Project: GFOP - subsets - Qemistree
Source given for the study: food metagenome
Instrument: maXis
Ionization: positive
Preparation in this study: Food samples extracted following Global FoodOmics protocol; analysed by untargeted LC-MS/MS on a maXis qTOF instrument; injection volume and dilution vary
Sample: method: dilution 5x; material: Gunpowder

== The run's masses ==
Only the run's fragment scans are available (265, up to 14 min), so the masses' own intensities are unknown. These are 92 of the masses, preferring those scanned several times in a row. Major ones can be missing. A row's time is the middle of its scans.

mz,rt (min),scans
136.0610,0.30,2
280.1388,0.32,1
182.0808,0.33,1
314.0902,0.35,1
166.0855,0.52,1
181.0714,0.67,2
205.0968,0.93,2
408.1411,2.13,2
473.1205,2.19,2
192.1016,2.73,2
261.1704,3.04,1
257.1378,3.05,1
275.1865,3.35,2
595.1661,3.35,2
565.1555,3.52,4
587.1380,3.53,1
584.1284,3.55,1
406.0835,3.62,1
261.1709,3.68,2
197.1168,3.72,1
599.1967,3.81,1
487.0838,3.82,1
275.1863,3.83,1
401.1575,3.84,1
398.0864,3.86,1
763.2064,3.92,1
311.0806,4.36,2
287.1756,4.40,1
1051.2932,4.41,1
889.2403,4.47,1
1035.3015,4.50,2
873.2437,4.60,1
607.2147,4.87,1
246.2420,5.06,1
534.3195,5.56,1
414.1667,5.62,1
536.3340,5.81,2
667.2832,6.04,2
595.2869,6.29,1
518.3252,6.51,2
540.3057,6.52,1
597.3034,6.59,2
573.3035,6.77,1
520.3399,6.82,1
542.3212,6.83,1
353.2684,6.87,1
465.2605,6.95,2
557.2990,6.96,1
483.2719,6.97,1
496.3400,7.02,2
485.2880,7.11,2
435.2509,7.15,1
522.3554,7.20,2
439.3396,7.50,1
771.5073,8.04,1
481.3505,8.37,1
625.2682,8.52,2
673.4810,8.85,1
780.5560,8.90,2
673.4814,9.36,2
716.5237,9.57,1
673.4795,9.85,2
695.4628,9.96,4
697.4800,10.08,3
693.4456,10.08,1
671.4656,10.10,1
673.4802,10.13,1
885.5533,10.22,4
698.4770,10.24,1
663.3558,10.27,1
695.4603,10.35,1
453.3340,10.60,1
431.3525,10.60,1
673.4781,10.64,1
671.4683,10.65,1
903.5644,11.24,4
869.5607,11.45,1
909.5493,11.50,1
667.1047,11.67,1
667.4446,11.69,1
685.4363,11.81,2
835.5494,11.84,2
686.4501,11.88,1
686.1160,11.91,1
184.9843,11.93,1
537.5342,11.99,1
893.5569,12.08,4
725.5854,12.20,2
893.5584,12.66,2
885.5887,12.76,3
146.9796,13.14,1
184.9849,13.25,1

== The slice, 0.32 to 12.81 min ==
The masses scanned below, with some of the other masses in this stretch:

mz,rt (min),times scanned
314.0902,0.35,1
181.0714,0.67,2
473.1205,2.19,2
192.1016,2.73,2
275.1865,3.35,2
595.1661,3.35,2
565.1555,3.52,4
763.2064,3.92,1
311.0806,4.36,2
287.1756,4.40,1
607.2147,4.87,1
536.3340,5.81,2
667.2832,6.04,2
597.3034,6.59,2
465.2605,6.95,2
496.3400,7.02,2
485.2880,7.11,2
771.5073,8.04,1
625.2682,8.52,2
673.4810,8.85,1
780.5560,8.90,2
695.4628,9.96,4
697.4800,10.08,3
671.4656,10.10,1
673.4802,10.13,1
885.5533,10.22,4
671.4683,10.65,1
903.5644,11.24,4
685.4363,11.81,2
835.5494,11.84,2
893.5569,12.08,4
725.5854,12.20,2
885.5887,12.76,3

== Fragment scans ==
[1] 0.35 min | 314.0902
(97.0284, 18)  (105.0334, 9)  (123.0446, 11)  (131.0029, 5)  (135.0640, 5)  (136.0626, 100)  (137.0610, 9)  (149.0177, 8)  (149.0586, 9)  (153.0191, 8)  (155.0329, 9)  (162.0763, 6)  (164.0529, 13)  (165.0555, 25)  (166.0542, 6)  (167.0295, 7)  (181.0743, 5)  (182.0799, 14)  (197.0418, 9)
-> C11H16N5O4S+; most likely C11H15N5O4S as [M+H]+. No structure assigned. A better scan would help confirm this.
Peaks: m/z 97.0284 C5H5O2+; m/z 105.0334 C7H5O+; m/z 135.0640 C5H11O4+ (loss of C6H5N5S); m/z 136.0626 C7H8N2O+•; m/z 155.0329 C7H7O4+ (loss of C4H9N5S); m/z 162.0763 C7H8N5+ (loss of C4H8O4S); m/z 182.0799 C9H12NO3+ (loss of C2H4N4OS)
Chance of each structure for C11H15N5O4S [M+H]+: 5'-Deoxy-5'-(methylsulfinyl)adenosine, C[S+]([O-])CC1OC(n2cnc3c(N)ncnc32)C(O)C1O: 0.21; something else: 0.79

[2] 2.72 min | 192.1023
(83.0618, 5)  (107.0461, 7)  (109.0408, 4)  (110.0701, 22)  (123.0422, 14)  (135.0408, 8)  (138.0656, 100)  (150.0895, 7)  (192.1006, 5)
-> Best ion formula, uncertain: C11H14NO2+. A better scan would help confirm this. Some main peaks are unassigned, so the spectrum may be mixed.

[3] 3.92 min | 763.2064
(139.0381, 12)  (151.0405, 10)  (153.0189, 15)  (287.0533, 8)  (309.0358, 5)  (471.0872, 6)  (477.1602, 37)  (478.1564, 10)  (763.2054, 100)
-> C33H40NaO19+; most likely C33H40O19 as [M+Na]+. No structure assigned.

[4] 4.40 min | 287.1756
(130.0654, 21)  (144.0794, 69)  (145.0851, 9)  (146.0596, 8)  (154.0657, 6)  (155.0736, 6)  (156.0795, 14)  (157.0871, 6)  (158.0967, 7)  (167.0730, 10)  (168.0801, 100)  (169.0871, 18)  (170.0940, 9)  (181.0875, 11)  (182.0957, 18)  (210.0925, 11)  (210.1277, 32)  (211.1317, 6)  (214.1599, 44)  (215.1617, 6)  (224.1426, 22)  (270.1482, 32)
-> [M+H]+ of C17H22N2O2; a weak lead is CCCCCC1NC(C(=O)O)Cc2c1[nH]c1ccccc21 or something close to it.
Peaks: m/z 144.0794 C10H10N+ (loss of C7H13NO2); m/z 146.0596 C9H8NO+ (loss of C8H15NO); m/z 156.0795 C11H10N+ (loss of C6H13NO2); m/z 168.0801 C12H10N+ (loss of C5H13NO2); m/z 169.0871 C12H11N+•; m/z 181.0875 C13H11N+•; m/z 182.0957 C13H12N+ (loss of C4H11NO2); m/z 224.1426 C16H18N+ (loss of CH5NO2); m/z 270.1482 C17H20NO2+ (loss of NH3)
Chance of each structure for C17H22N2O2 [M+H]+: CCCCCC1NC(C(=O)O)Cc2c1[nH]c1ccccc21: 0.39; something else: 0.61

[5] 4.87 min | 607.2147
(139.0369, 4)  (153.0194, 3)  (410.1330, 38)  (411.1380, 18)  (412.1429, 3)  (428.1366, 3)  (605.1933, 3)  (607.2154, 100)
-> C31H36NaO11+; most likely C31H36O11 as [M+Na]+. No structure assigned. Likely class: Furanoid lignans.
Chance of each structure for C31H36O11 [M+Na]+: buddlenol B, COc1cc(C(O)C(CO)Oc2c(OC)cc(C3Oc4c(OC)cc(C=CCO)cc4C3CO)cc2OC)ccc1O: 0.25; Hedyotol C, COc1cc(C(O)C(CO)Oc2c(OC)cc(C3OCC4C(c5ccc(O)c(OC)c5)OCC34)cc2OC)ccc1O: 0.23; something else: 0.52

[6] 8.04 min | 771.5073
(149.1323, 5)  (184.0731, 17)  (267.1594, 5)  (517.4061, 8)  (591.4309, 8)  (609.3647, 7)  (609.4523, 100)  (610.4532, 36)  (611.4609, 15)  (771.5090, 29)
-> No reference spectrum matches. Formula: undetermined. Neutral losses: C6H10O5 to 609.4523. By mass alone: 149.1323 C11H17+.

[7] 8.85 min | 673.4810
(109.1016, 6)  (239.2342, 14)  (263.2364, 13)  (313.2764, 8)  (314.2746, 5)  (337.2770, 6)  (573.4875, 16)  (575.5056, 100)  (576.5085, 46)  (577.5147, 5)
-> The ion is C37H70O8P+.

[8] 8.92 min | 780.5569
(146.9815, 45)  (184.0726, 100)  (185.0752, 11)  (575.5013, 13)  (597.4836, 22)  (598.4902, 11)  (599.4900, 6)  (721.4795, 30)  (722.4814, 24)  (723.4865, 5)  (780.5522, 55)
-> A weak lead: PC 36:5, C44H78NO8P, [M+H]+.
Peaks: m/z 184.0726 C5H15NO4P+; m/z 575.5013 C37H67O4+; m/z 598.4902 C35H69NO4P+ (loss of C9H10O4); m/z 721.4795 C41H70O8P+ (loss of C3H9N); m/z 722.4814 C41H71O8P+•; m/z 780.5522 C44H79NO8P+ (precursor)

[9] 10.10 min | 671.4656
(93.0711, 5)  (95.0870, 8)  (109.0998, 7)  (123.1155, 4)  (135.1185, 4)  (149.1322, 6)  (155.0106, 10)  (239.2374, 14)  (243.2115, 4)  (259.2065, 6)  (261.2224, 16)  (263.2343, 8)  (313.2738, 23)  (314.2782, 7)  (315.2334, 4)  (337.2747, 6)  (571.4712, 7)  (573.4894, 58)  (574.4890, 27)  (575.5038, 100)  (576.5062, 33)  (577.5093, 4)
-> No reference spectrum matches. Formula: undetermined. Neutral losses: H3PO4 to 573.4894. By mass alone: 149.1322 C11H17+, 109.0998 C8H13+.

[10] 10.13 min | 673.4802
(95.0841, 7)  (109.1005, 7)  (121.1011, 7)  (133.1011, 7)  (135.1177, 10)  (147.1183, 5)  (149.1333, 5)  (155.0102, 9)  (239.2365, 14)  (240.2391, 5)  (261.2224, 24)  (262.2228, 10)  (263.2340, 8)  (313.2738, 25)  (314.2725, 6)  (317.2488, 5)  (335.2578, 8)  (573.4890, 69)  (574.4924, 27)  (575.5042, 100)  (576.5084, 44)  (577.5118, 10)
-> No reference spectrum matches. Formula: undetermined. By mass alone: 133.1011 C10H13+, 121.1011 C9H13+, 109.1005 C8H13+, 95.0841 C7H11+.

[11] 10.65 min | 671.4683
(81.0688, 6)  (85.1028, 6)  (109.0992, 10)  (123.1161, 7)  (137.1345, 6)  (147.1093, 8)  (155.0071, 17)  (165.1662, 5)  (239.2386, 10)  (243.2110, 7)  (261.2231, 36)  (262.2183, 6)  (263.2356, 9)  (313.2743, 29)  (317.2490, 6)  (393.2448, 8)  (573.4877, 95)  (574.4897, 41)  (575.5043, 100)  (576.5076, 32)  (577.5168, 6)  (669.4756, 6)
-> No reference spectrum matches. Formula: undetermined. Neutral losses: H3PO4 to 573.4877. By mass alone: 123.1161 C9H15+, 81.0688 C6H9+.

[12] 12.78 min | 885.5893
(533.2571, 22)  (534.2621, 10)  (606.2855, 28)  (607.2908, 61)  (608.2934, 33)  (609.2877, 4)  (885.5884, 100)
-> C56H77N4O5+; most likely C56H76N4O5 as [M+H]+. No structure assigned.
Peaks: m/z 607.2908 C36H39N4O5+; m/z 608.2934 C36H40N4O5+•; m/z 885.5884 C56H77N4O5+ (precursor)
Chance of each structure for C56H76N4O5 [M+H]+: C=CC1=C(C)C2=NC1=CC1=NC(=CC3=C(C)C4=C(O)C(CC(=O)OC)C(=C5NC(=C2)C(C)C5CCC(=O)OCC=C(C)CCCC(C)CCCC(C)CCCC(C)C)C4=N3)C(CC)=C1C: 0.50; something else: 0.50

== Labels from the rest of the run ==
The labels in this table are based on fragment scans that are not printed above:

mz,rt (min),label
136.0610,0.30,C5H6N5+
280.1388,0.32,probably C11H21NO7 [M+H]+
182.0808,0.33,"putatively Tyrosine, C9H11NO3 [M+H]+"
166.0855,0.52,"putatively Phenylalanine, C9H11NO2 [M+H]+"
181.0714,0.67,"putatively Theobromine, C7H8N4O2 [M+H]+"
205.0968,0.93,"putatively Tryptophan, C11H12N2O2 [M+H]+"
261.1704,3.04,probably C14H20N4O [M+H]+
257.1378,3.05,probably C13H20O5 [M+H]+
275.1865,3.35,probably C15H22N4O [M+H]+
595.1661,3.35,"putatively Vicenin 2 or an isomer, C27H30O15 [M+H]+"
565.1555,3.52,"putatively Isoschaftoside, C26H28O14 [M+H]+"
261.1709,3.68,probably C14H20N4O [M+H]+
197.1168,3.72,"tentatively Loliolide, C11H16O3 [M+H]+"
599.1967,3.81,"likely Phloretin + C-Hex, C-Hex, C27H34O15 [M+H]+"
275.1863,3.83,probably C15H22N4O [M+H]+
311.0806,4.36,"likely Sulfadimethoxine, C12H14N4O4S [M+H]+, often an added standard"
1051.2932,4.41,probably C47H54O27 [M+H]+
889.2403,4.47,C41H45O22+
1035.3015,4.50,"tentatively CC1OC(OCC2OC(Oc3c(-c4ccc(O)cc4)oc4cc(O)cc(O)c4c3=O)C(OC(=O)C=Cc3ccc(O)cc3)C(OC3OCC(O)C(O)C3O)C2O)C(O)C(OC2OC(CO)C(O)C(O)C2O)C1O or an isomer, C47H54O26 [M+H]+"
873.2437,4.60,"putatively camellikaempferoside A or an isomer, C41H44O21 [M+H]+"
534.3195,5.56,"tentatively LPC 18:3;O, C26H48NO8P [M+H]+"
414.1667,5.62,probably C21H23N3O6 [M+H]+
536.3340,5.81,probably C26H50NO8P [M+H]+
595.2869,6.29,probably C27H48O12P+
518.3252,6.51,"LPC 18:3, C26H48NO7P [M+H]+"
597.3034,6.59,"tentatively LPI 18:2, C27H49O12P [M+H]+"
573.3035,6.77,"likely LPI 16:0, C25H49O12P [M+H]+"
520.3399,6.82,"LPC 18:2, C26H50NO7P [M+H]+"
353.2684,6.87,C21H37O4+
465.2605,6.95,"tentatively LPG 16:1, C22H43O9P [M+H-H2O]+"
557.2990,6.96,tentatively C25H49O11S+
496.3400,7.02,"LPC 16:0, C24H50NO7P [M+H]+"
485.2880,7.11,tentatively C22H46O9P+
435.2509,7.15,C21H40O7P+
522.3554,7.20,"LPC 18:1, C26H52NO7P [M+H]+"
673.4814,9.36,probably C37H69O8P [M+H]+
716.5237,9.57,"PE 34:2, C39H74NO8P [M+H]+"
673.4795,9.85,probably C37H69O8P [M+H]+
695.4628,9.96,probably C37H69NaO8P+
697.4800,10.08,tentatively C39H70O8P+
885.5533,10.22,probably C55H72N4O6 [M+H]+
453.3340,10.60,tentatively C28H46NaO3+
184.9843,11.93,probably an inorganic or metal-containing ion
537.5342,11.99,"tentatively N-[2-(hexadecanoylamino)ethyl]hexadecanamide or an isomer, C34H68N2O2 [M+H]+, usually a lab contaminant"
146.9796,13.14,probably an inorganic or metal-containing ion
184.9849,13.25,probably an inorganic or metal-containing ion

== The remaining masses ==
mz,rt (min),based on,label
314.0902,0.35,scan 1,probably C11H15N5O4S [M+H]+
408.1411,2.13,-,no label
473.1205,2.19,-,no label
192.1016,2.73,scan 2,tentatively C11H14NO2+ (the spectrum may be mixed)
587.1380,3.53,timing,probably [M+Na]+ of the molecule that gives 565.1555 (putatively Isoschaftoside)
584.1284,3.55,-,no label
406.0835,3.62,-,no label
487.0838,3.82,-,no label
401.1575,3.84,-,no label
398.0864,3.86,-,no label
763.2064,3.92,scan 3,probably C33H40O19 [M+Na]+
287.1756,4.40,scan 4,"tentatively CCCCCC1NC(C(=O)O)Cc2c1[nH]c1ccccc21 or an isomer, C17H22N2O2 [M+H]+"
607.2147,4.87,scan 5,probably C31H36O11 [M+Na]+
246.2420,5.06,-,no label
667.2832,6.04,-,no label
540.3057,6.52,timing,probably [M+Na]+ of the molecule that gives 518.3252 (LPC 18:3)
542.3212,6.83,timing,probably [M+Na]+ of the molecule that gives 520.3399 (LPC 18:2)
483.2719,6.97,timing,probably [M+H]+ of the molecule that gives 465.2605 (tentatively LPG 16:1)
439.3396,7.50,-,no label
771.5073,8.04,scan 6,no label
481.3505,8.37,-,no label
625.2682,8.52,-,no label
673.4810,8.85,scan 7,probably C37H70O8P+
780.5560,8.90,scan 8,"tentatively PC 36:5, C44H78NO8P [M+H]+"
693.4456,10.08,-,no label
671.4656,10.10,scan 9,no label
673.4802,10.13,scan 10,no label
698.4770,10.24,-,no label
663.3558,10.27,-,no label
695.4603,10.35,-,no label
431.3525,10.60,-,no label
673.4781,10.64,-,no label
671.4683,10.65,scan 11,no label
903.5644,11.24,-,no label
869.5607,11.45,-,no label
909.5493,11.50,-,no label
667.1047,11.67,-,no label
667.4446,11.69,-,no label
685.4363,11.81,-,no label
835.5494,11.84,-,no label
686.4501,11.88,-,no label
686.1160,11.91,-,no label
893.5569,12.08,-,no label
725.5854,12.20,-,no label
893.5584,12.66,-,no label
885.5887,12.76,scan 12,probably C56H76N4O5 [M+H]+

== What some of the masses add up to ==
- At 3.52 min, 2 masses probably come from one molecule, putatively Isoschaftoside (C26H28O14): 565.1555 [M+H]+ and 587.1380 [M+Na]+.
- At 6.51 min, 2 masses probably come from one molecule, LPC 18:3 (C26H48NO7P): 518.3252 [M+H]+ and 540.3057 [M+Na]+.
- At 6.82 min, 2 masses probably come from one molecule, LPC 18:2 (C26H50NO7P): 520.3399 [M+H]+ and 542.3212 [M+Na]+.
- At 6.95 min, 2 masses probably come from one molecule, tentatively LPG 16:1 (C22H43O9P): 465.2605 [M+H-H2O]+ and 483.2719 [M+H]+.